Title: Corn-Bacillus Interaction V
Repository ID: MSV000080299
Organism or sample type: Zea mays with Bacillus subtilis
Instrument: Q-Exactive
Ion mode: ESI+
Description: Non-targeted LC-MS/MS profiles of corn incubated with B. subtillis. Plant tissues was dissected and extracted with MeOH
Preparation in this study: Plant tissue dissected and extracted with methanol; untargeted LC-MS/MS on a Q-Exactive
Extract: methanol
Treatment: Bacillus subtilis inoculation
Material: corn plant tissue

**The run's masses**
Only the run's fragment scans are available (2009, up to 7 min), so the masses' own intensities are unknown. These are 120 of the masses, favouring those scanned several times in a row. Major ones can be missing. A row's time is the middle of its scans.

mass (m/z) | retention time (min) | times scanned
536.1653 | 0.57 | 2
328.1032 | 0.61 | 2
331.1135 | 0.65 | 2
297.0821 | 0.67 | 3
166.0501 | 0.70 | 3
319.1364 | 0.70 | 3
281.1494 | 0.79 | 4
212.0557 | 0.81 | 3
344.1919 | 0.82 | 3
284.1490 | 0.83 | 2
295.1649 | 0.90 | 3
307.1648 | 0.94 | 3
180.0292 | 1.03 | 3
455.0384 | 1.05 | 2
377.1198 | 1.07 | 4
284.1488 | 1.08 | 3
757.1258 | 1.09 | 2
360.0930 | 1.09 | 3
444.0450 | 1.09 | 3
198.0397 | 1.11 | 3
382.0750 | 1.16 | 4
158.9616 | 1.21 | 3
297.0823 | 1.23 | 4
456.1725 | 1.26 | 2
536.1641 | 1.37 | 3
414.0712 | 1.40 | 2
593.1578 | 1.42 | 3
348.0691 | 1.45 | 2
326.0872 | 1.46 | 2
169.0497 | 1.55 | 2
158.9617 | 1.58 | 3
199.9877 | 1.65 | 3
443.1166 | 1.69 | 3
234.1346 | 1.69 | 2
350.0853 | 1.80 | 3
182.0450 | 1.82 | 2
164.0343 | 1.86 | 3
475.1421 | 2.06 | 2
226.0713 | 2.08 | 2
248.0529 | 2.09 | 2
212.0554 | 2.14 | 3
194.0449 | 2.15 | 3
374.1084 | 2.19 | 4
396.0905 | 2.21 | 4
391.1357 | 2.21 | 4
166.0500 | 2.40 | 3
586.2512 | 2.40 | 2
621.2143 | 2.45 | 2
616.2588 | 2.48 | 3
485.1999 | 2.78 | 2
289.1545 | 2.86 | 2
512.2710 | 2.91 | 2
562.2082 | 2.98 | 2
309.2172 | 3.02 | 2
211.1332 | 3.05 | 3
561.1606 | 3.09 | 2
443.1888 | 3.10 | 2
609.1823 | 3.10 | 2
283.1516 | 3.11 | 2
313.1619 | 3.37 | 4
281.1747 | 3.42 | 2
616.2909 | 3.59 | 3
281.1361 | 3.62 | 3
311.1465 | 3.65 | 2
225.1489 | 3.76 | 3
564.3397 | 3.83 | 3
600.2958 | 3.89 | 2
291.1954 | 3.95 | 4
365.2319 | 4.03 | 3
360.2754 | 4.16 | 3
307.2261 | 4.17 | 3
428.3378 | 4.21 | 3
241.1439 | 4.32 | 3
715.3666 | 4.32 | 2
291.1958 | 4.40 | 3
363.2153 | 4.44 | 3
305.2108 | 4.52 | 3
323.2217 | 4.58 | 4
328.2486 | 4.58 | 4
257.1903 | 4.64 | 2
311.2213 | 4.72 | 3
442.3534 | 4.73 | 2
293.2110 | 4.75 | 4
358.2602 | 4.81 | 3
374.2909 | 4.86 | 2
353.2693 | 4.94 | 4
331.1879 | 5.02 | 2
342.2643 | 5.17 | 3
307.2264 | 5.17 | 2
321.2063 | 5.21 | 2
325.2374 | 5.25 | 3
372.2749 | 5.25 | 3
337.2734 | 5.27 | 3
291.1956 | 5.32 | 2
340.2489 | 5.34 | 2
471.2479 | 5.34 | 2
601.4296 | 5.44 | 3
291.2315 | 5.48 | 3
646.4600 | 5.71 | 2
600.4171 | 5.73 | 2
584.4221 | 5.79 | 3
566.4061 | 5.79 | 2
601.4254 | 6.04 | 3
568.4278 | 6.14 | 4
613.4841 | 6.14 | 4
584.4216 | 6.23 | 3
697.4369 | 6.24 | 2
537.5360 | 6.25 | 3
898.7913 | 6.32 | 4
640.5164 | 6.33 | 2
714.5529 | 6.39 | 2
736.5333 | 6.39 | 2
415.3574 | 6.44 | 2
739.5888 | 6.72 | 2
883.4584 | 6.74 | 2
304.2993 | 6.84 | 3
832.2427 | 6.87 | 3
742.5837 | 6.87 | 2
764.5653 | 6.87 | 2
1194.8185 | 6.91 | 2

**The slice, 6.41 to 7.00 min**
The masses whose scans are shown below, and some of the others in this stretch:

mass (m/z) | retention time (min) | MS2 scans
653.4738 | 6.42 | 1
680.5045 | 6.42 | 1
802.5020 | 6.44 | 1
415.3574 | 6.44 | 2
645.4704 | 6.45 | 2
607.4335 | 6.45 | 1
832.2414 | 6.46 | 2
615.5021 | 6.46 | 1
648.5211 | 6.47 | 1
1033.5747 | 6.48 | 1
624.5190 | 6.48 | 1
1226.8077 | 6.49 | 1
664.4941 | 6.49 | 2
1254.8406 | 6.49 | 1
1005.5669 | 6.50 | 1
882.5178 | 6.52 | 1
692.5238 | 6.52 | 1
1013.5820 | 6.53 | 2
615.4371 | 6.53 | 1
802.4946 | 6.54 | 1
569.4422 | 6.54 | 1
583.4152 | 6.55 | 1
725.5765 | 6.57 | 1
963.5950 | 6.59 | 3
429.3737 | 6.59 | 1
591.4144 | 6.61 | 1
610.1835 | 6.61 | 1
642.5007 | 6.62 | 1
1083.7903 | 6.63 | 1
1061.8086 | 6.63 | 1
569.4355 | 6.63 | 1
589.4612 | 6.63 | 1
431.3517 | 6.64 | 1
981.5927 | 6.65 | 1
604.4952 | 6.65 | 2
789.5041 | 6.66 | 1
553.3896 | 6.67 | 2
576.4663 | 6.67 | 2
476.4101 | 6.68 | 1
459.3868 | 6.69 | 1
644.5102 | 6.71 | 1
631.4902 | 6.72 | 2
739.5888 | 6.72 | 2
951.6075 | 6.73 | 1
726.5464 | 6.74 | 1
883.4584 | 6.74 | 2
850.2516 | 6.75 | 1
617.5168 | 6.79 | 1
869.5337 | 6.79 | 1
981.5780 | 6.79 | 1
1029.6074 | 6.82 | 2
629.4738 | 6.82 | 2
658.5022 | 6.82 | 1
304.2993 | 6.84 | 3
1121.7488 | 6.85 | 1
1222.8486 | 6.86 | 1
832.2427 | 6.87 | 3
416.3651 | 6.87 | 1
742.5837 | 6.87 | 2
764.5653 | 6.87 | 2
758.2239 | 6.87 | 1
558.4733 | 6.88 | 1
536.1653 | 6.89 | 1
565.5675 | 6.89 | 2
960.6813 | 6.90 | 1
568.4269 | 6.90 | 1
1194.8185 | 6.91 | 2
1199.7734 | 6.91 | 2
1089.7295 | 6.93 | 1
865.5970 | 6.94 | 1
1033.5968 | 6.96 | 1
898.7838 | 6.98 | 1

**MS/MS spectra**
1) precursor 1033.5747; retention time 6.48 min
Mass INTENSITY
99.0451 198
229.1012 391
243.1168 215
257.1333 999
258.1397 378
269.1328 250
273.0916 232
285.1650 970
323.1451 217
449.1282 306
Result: Small ions: 99.0451 C5H7O2+.

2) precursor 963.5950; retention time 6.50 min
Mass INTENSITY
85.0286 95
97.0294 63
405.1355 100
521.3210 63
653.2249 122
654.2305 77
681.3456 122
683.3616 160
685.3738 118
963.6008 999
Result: Small ions: 97.0294 C5H5O2+, 85.0286 C4H5O2+.

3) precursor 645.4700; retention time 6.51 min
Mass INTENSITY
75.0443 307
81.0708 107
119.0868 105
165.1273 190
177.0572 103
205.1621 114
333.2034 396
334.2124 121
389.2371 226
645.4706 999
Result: Best ion formula, uncertain: C37H66NaO7+. A better scan would help confirm this.
Fragment ions: 75.0443: C3H7O2+ | 81.0708: C6H9+ | 165.1273: C11H17O+ | 333.2034: C18H30NaO4+ | 645.4706: precursor
Ranked candidates for C37H66O7 [M+Na]+: Bullatacin, CCCCCCCCCCC(O)C1CCC(C2CCC(C(O)CCCCCCCCCCC(O)CC3=CC(C)OC3=O)O2)O1: 0.18 | Squamocin, CCCCCCC(O)CCCC(O)C1CCC(C2CCC(C(O)CCCCCCCCCCCCC3=CC(C)OC3=O)O2)O1: 0.07 | Bullatacinone, CCCCCCCCCCC(O)C1CCC(C2CCC(C(O)CCCCCCCCCCC3CC(CC(C)=O)C(=O)O3)O2)O1: 0.04 | none of these: 0.71

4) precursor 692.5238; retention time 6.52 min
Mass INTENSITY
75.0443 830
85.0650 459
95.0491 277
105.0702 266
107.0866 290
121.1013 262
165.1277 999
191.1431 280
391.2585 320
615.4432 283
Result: Small ions: 107.0866 C8H11+, 105.0702 C8H9+, 75.0443 C3H7O2+.

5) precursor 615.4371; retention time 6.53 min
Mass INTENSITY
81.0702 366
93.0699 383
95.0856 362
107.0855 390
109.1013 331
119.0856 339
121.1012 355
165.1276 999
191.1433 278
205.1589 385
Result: Formula candidates: C36H59N2O6+, score 0.34. Small ions: 119.0856 C9H11+, 109.1013 C8H13+, 107.0855 C8H11+, 95.0856 C7H11+, 93.0699 C7H9+, 81.0702 C6H9+.

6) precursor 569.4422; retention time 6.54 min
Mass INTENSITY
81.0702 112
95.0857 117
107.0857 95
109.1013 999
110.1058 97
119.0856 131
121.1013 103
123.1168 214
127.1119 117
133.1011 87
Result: Small ions: 133.1011 C10H13+, 123.1168 C9H15+, 119.0856 C9H11+, 109.1013 C8H13+, 107.0857 C8H11+, 95.0857 C7H11+, 81.0702 C6H9+.

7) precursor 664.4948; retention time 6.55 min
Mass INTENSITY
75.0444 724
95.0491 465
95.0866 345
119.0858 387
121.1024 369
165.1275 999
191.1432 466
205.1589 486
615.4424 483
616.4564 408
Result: Small ions: 119.0858 C9H11+, 95.0866 C7H11+, 75.0444 C3H7O2+.

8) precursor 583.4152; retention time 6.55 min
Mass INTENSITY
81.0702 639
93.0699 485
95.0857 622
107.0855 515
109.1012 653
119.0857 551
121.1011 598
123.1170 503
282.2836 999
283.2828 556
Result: Likely formula C40H54O3 ([M+H]+, ion C40H55O3+). Likely class: Prenol lipids. A better scan would help confirm this.
Fragment ions: 81.0702: C6H9+ | 93.0699: C7H9+ | 95.0857: C7H11+ | 107.0855: C8H11+ | 109.1012: C8H13+ | 119.0857: C9H11+ | 123.1170: C9H15+

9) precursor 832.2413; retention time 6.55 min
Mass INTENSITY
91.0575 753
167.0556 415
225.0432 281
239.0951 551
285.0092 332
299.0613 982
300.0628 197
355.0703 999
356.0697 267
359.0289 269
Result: Reads as siloxane background ion.

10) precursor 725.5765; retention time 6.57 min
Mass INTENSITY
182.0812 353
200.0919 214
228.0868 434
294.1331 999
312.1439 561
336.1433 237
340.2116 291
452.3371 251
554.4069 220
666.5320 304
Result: No annotation.

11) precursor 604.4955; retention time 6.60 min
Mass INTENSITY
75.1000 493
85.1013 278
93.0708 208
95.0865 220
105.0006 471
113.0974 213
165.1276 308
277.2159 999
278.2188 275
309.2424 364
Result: Likely formula C37H62O5 ([M+NH4]+, ion C37H66NO5+).
Fragment ions: 85.1013: C6H13+ | 93.0708: C7H9+ | 95.0865: C7H11+ | 165.1276: C11H17O+ | 277.2159: C18H29O2+ | 309.2424: C19H33O3+

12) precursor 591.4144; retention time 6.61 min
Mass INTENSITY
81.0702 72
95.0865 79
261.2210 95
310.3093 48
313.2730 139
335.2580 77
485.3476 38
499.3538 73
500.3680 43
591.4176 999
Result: Best ion formula, uncertain: C40H56NaO2+. Another ion of the same compound would help confirm this.

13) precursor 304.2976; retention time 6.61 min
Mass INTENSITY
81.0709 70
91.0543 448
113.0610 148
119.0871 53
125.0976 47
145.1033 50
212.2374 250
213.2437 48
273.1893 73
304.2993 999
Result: Small ions: 91.0543 C7H7+, 81.0709 C6H9+. Often a marker: 91.0543 (benzyl or tropylium); isomers are possible.

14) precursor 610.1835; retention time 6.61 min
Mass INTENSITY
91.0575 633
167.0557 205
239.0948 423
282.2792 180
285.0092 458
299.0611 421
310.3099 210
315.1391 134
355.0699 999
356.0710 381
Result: Reads as siloxane background ion.

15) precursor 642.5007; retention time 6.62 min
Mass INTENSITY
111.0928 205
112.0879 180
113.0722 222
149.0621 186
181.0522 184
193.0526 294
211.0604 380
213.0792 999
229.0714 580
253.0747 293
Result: Not annotated.

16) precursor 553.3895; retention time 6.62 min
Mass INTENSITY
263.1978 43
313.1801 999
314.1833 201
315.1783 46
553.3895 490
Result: Likely formula C30H58O5S ([M+Na]+, ion C30H58NaO5S+).
Fragment ions: 263.1978: C15H28NaO2+ | 313.1801: C15H30NaO3S+ | 553.3895: precursor
Ranked candidates for C30H58O5S [M+Na]+: Didodecyl 3,3'-sulphinylbispropionate, CCCCCCCCCCCCOC(=O)CC[S+]([O-])CCC(=O)OCCCCCCCCCCCC: 0.37 | none of these: 0.63

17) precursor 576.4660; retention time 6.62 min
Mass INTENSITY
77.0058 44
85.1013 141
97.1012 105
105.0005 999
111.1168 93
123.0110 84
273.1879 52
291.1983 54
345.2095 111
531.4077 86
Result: Likely formula C32H62O5S ([M+NH4]+, ion C32H66NO5S+). Likely class: Carboxylic acids and derivatives.
Fragment ions: 77.0058: C2H5OS+ | 85.1013: C6H13+ | 97.1012: C7H13+ | 105.0005: C3H5O2S+ | 111.1168: C8H15+ | 123.0110: C3H7O3S+ | 273.1879: C15H29O2S+ | 291.1983: C15H31O3S+ | 531.4077: C30H59O5S+ loss of C2H7N
Ranked candidates for C32H62O5S [M+NH4]+: CCCCCCCCCCCCCCOC(=O)CCS(=O)CCC(=O)OCCCCCCCCCCCC (in silico): 0.19 | none of these: 0.81

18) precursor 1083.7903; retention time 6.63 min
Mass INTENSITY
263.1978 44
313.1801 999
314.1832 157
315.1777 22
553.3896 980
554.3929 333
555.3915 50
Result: Comes out with scan 16, and the two masses fit one molecule, C30H58O5S, as [M+Na]+ there and [2M+Na]+ here. So this ion is probably C60H116NaO10S2+.

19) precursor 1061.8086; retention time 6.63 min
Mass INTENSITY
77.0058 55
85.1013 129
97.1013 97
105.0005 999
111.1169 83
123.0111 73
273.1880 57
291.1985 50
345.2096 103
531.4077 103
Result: Best ion formula, uncertain: C60H117O10S2+.
Fragment ions: 77.0058: C2H5OS+ | 85.1013: C6H13+ | 97.1013: C7H13+ | 105.0005: C3H5O2S+ | 111.1169: C8H15+ | 123.0111: C3H7O3S+ | 273.1880: C15H29O2S+ | 291.1985: C15H31O3S+ | 345.2096: C18H33O4S+

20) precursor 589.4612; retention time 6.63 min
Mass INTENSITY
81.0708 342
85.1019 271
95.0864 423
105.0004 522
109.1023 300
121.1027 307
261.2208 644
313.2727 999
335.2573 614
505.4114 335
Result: Small ions: 95.0864 C7H11+, 85.1019 C6H13+, 81.0708 C6H9+.

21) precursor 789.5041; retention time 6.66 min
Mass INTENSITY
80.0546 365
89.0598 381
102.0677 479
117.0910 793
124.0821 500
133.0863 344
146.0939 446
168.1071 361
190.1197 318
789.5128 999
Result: Small ions: 133.0863 C6H13O3+, 89.0598 C4H9O2+. Often a marker: 133.0863 (polyethylene glycol unit), 89.0598 (polyethylene glycol unit); isomers are possible.

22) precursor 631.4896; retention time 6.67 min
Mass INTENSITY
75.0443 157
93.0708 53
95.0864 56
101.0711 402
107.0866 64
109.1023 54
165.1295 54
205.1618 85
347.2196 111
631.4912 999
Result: Best ion formula, uncertain: C37H68NaO6+. A better scan would help confirm this.

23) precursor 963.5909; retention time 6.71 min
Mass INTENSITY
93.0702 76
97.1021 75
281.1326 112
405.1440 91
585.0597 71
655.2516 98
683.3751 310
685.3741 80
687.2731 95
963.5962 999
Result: Small ions: 97.1021 C7H13+, 93.0702 C7H9+.

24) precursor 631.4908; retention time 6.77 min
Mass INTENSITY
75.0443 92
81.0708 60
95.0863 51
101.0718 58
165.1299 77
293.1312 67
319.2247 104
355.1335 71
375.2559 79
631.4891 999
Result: Best ion formula, uncertain: C37H68NaO6+.
Fragment ions: 75.0443: C3H7O2+ | 81.0708: C6H9+ | 95.0863: C7H11+ | 319.2247: C18H32NaO3+ | 631.4891: precursor

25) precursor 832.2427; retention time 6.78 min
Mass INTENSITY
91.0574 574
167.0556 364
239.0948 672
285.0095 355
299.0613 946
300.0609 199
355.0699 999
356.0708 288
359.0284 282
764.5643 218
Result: Reads as siloxane background ion.

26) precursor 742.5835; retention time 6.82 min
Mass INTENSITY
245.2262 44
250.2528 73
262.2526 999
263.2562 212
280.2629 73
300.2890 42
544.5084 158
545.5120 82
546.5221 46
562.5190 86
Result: [M+H]+ of HexCer 36:2;O3, C42H79NO9.
Fragment ions: 245.2262: C18H29+ | 250.2528: C17H32N+ | 262.2526: C18H32N+ | 280.2629: C18H34NO+ | 300.2890: C18H38NO2+ | 544.5084: C36H66NO2+ loss of C6H14O7 | 546.5221: C36H68NO2+ loss of C6H12O7 | 562.5190: C36H68NO3+ loss of C6H12O6

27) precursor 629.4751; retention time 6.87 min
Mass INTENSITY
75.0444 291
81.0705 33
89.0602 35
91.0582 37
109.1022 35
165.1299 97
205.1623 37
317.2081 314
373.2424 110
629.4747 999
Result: Best ion formula, uncertain: C37H66NaO6+.
Fragment ions: 75.0444: C3H7O2+ | 81.0705: C6H9+ | 109.1022: C8H13+ | 317.2081: C18H30NaO3+ | 629.4747: precursor

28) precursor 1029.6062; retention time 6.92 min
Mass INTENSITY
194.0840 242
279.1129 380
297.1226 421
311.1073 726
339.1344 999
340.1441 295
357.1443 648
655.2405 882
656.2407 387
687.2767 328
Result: No annotation.

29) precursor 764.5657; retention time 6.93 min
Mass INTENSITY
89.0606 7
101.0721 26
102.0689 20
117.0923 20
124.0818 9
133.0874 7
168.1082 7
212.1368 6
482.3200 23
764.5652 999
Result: Appears at about the same time as scan 26, and the two masses fit one molecule, C42H79NO9, as [M+H]+ there and [M+Na]+ here. That would make the ion C42H79NNaO9+.

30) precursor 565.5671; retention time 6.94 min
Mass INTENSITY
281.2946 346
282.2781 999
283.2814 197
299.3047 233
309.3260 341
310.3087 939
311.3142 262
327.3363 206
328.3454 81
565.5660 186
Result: Likely N-[2-(hexadecanoylamino)ethyl]octadecanamide, CCCCCCCCCCCCCCCCCC(=O)NCCNC(=O)CCCCCCCCCCCCCCC or a close isomer (C36H72N2O2, [M+H]+). Likely class: Fatty Acyls.
Fragment ions: 281.2946: C18H37N2+ | 282.2781: C18H36NO+ | 299.3047: C18H39N2O+ | 309.3260: C20H41N2+ | 327.3363: C20H43N2O+ | 565.5660: precursor

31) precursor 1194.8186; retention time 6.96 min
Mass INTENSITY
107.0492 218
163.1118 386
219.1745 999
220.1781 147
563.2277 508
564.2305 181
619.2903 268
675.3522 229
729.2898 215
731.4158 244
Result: [M+NH4]+ of C73H108O12, probably Antioxidant 1010, CC(C)(C)c1cc(CCC(=O)OCC(COC(=O)CCc2cc(C(C)(C)C)c(O)c(C(C)(C)C)c2)(COC(=O)CCc2cc(C(C)(C)C)c(O)c(C(C)(C)C)c2)COC(=O)CCc2cc(C(C)(C)C)c(O)c(C(C)(C)C)c2)cc(C(C)(C)C)c1O.
Fragment ions: 107.0492: C7H7O+ hydroxybenzyl | 163.1118: C11H15O+ | 219.1745: C15H23O+ from *Cc1cc(C(C)(C)C)c(O)c(C(C)(C)C)c1 | 675.3522: C40H51O9+ | 729.2898: C41H45O12+ | 731.4158: C44H59O9+
Ranked candidates for C73H108O12 [M+NH4]+: Antioxidant 1010, CC(C)(C)c1cc(CCC(=O)OCC(COC(=O)CCc2cc(C(C)(C)C)c(O)c(C(C)(C)C)c2)(COC(=O)CCc2cc(C(C)(C)C)c(O)c(C(C)(C)C)c2)COC(=O)CCc2cc(C(C)(C)C)c(O)c(C(C)(C)C)c2)cc(C(C)(C)C)c1O: 0.83 | none of these: 0.17

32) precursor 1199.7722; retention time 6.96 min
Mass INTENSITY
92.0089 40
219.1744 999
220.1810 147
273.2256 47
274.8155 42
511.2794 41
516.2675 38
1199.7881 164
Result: Elutes with scan 31, and the two masses fit one molecule, C73H108O12, as [M+NH4]+ there and [M+Na]+ here. [M+Na]+ of C73H108O12; best candidate, uncertain: Antioxidant 1010, CC(C)(C)c1cc(CCC(=O)OCC(COC(=O)CCc2cc(C(C)(C)C)c(O)c(C(C)(C)C)c2)(COC(=O)CCc2cc(C(C)(C)C)c(O)c(C(C)(C)C)c2)COC(=O)CCc2cc(C(C)(C)C)c(O)c(C(C)(C)C)c2)cc(C(C)(C)C)c1O.
Fragment ions: 219.1744: C15H23O+ | 511.2794: C32H40NaO4+ | 1199.7881: precursor
Ranked candidates for C73H108O12 [M+Na]+: Antioxidant 1010, CC(C)(C)c1cc(CCC(=O)OCC(COC(=O)CCc2cc(C(C)(C)C)c(O)c(C(C)(C)C)c2)(COC(=O)CCc2cc(C(C)(C)C)c(O)c(C(C)(C)C)c2)COC(=O)CCc2cc(C(C)(C)C)c(O)c(C(C)(C)C)c2)cc(C(C)(C)C)c1O: 0.61 | none of these: 0.39

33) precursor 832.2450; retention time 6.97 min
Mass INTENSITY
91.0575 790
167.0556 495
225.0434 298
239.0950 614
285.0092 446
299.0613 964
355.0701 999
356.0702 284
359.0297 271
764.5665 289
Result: Reads as siloxane background ion.

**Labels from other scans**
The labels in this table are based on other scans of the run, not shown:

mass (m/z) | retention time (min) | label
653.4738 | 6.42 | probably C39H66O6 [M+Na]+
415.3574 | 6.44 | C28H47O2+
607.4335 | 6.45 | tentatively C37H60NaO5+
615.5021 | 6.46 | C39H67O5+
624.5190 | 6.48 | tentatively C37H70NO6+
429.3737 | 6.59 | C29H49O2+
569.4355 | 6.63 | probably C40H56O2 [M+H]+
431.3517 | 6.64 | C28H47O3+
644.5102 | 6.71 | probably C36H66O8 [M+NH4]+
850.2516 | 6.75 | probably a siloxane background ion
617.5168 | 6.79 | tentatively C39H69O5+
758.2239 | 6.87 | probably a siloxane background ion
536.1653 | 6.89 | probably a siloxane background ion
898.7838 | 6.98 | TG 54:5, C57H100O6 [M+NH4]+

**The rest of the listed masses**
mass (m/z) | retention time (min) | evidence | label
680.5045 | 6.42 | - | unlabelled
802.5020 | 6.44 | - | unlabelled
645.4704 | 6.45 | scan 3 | tentatively C37H66NaO7+
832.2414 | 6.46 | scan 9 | probably a siloxane background ion
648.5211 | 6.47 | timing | probably [M+NH4]+ of the molecule that gives 653.4738 (C39H66O6)
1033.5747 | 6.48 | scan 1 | unlabelled
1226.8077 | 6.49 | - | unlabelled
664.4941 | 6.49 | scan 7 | unlabelled
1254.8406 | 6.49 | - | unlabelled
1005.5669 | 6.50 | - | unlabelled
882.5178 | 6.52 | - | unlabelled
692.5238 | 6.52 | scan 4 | unlabelled
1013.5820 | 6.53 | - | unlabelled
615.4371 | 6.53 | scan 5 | unlabelled
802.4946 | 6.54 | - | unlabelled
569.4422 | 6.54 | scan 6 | unlabelled
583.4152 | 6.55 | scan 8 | probably C40H54O3 [M+H]+
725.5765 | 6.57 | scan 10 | unlabelled
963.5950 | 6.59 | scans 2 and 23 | unlabelled
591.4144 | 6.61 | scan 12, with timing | probably [M+Na]+ of the molecule that gives 569.4355 (C40H56O2)
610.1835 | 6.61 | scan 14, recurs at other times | probably a siloxane background ion (perhaps background, or a peak's tail)
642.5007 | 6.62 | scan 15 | unlabelled
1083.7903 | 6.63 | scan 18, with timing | probably [2M+Na]+ of the molecule that gives 553.3896 (C30H58O5S)
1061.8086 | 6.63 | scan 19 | tentatively C60H117O10S2+
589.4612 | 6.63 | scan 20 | unlabelled
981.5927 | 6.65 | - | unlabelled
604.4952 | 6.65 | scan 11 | probably C37H62O5 [M+NH4]+
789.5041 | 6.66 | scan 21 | unlabelled
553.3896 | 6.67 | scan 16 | probably C30H58O5S [M+Na]+
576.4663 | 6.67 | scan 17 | probably C32H62O5S [M+NH4]+
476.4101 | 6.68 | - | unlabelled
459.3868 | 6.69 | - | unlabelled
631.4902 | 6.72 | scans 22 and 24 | tentatively C37H68NaO6+
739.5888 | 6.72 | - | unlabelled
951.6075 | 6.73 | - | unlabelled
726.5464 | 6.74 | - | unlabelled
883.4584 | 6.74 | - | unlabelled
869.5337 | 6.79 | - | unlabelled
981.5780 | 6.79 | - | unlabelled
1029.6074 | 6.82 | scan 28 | unlabelled
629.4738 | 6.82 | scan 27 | tentatively C37H66NaO6+
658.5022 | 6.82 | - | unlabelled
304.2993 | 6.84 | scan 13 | unlabelled
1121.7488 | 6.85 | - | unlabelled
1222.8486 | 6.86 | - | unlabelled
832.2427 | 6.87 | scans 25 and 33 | probably a siloxane background ion
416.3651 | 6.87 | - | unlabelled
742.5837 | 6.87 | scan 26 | HexCer 36:2;O3, C42H79NO9 [M+H]+
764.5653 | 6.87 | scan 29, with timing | probably [M+Na]+ of the molecule that gives 742.5837 (HexCer 36:2;O3)
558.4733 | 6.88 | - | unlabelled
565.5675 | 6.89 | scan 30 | likely N-[2-(hexadecanoylamino)ethyl]octadecanamide or an isomer, C36H72N2O2 [M+H]+, usually a lab contaminant
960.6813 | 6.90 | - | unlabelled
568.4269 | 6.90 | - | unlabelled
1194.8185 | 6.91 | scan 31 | likely Antioxidant 1010, C73H108O12 [M+NH4]+, usually a lab contaminant
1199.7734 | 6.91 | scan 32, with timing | probably [M+Na]+ of the molecule that gives 1194.8185 (likely Antioxidant 1010), usually a lab contaminant
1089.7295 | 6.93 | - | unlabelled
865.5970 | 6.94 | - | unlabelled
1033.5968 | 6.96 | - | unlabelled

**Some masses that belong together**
- At 6.42 min, 2 masses probably come from one molecule, C39H66O6: 653.4738 [M+Na]+ and 648.5211 [M+NH4]+.
- At 6.63 min, 2 masses probably come from one molecule, C40H56O2: 569.4355 [M+H]+ and 591.4144 [M+Na]+.
- At 6.67 min, 2 masses probably come from one molecule, C30H58O5S: 553.3896 [M+Na]+ and 1083.7903 [2M+Na]+.
- At 6.87 min, 2 masses probably come from one molecule, HexCer 36:2;O3 (C42H79NO9): 742.5837 [M+H]+ and 764.5653 [M+Na]+.
- At 6.91 min, 2 masses probably come from one molecule, likely Antioxidant 1010 (C73H108O12), usually a lab contaminant: 1194.8185 [M+NH4]+ and 1199.7734 [M+Na]+.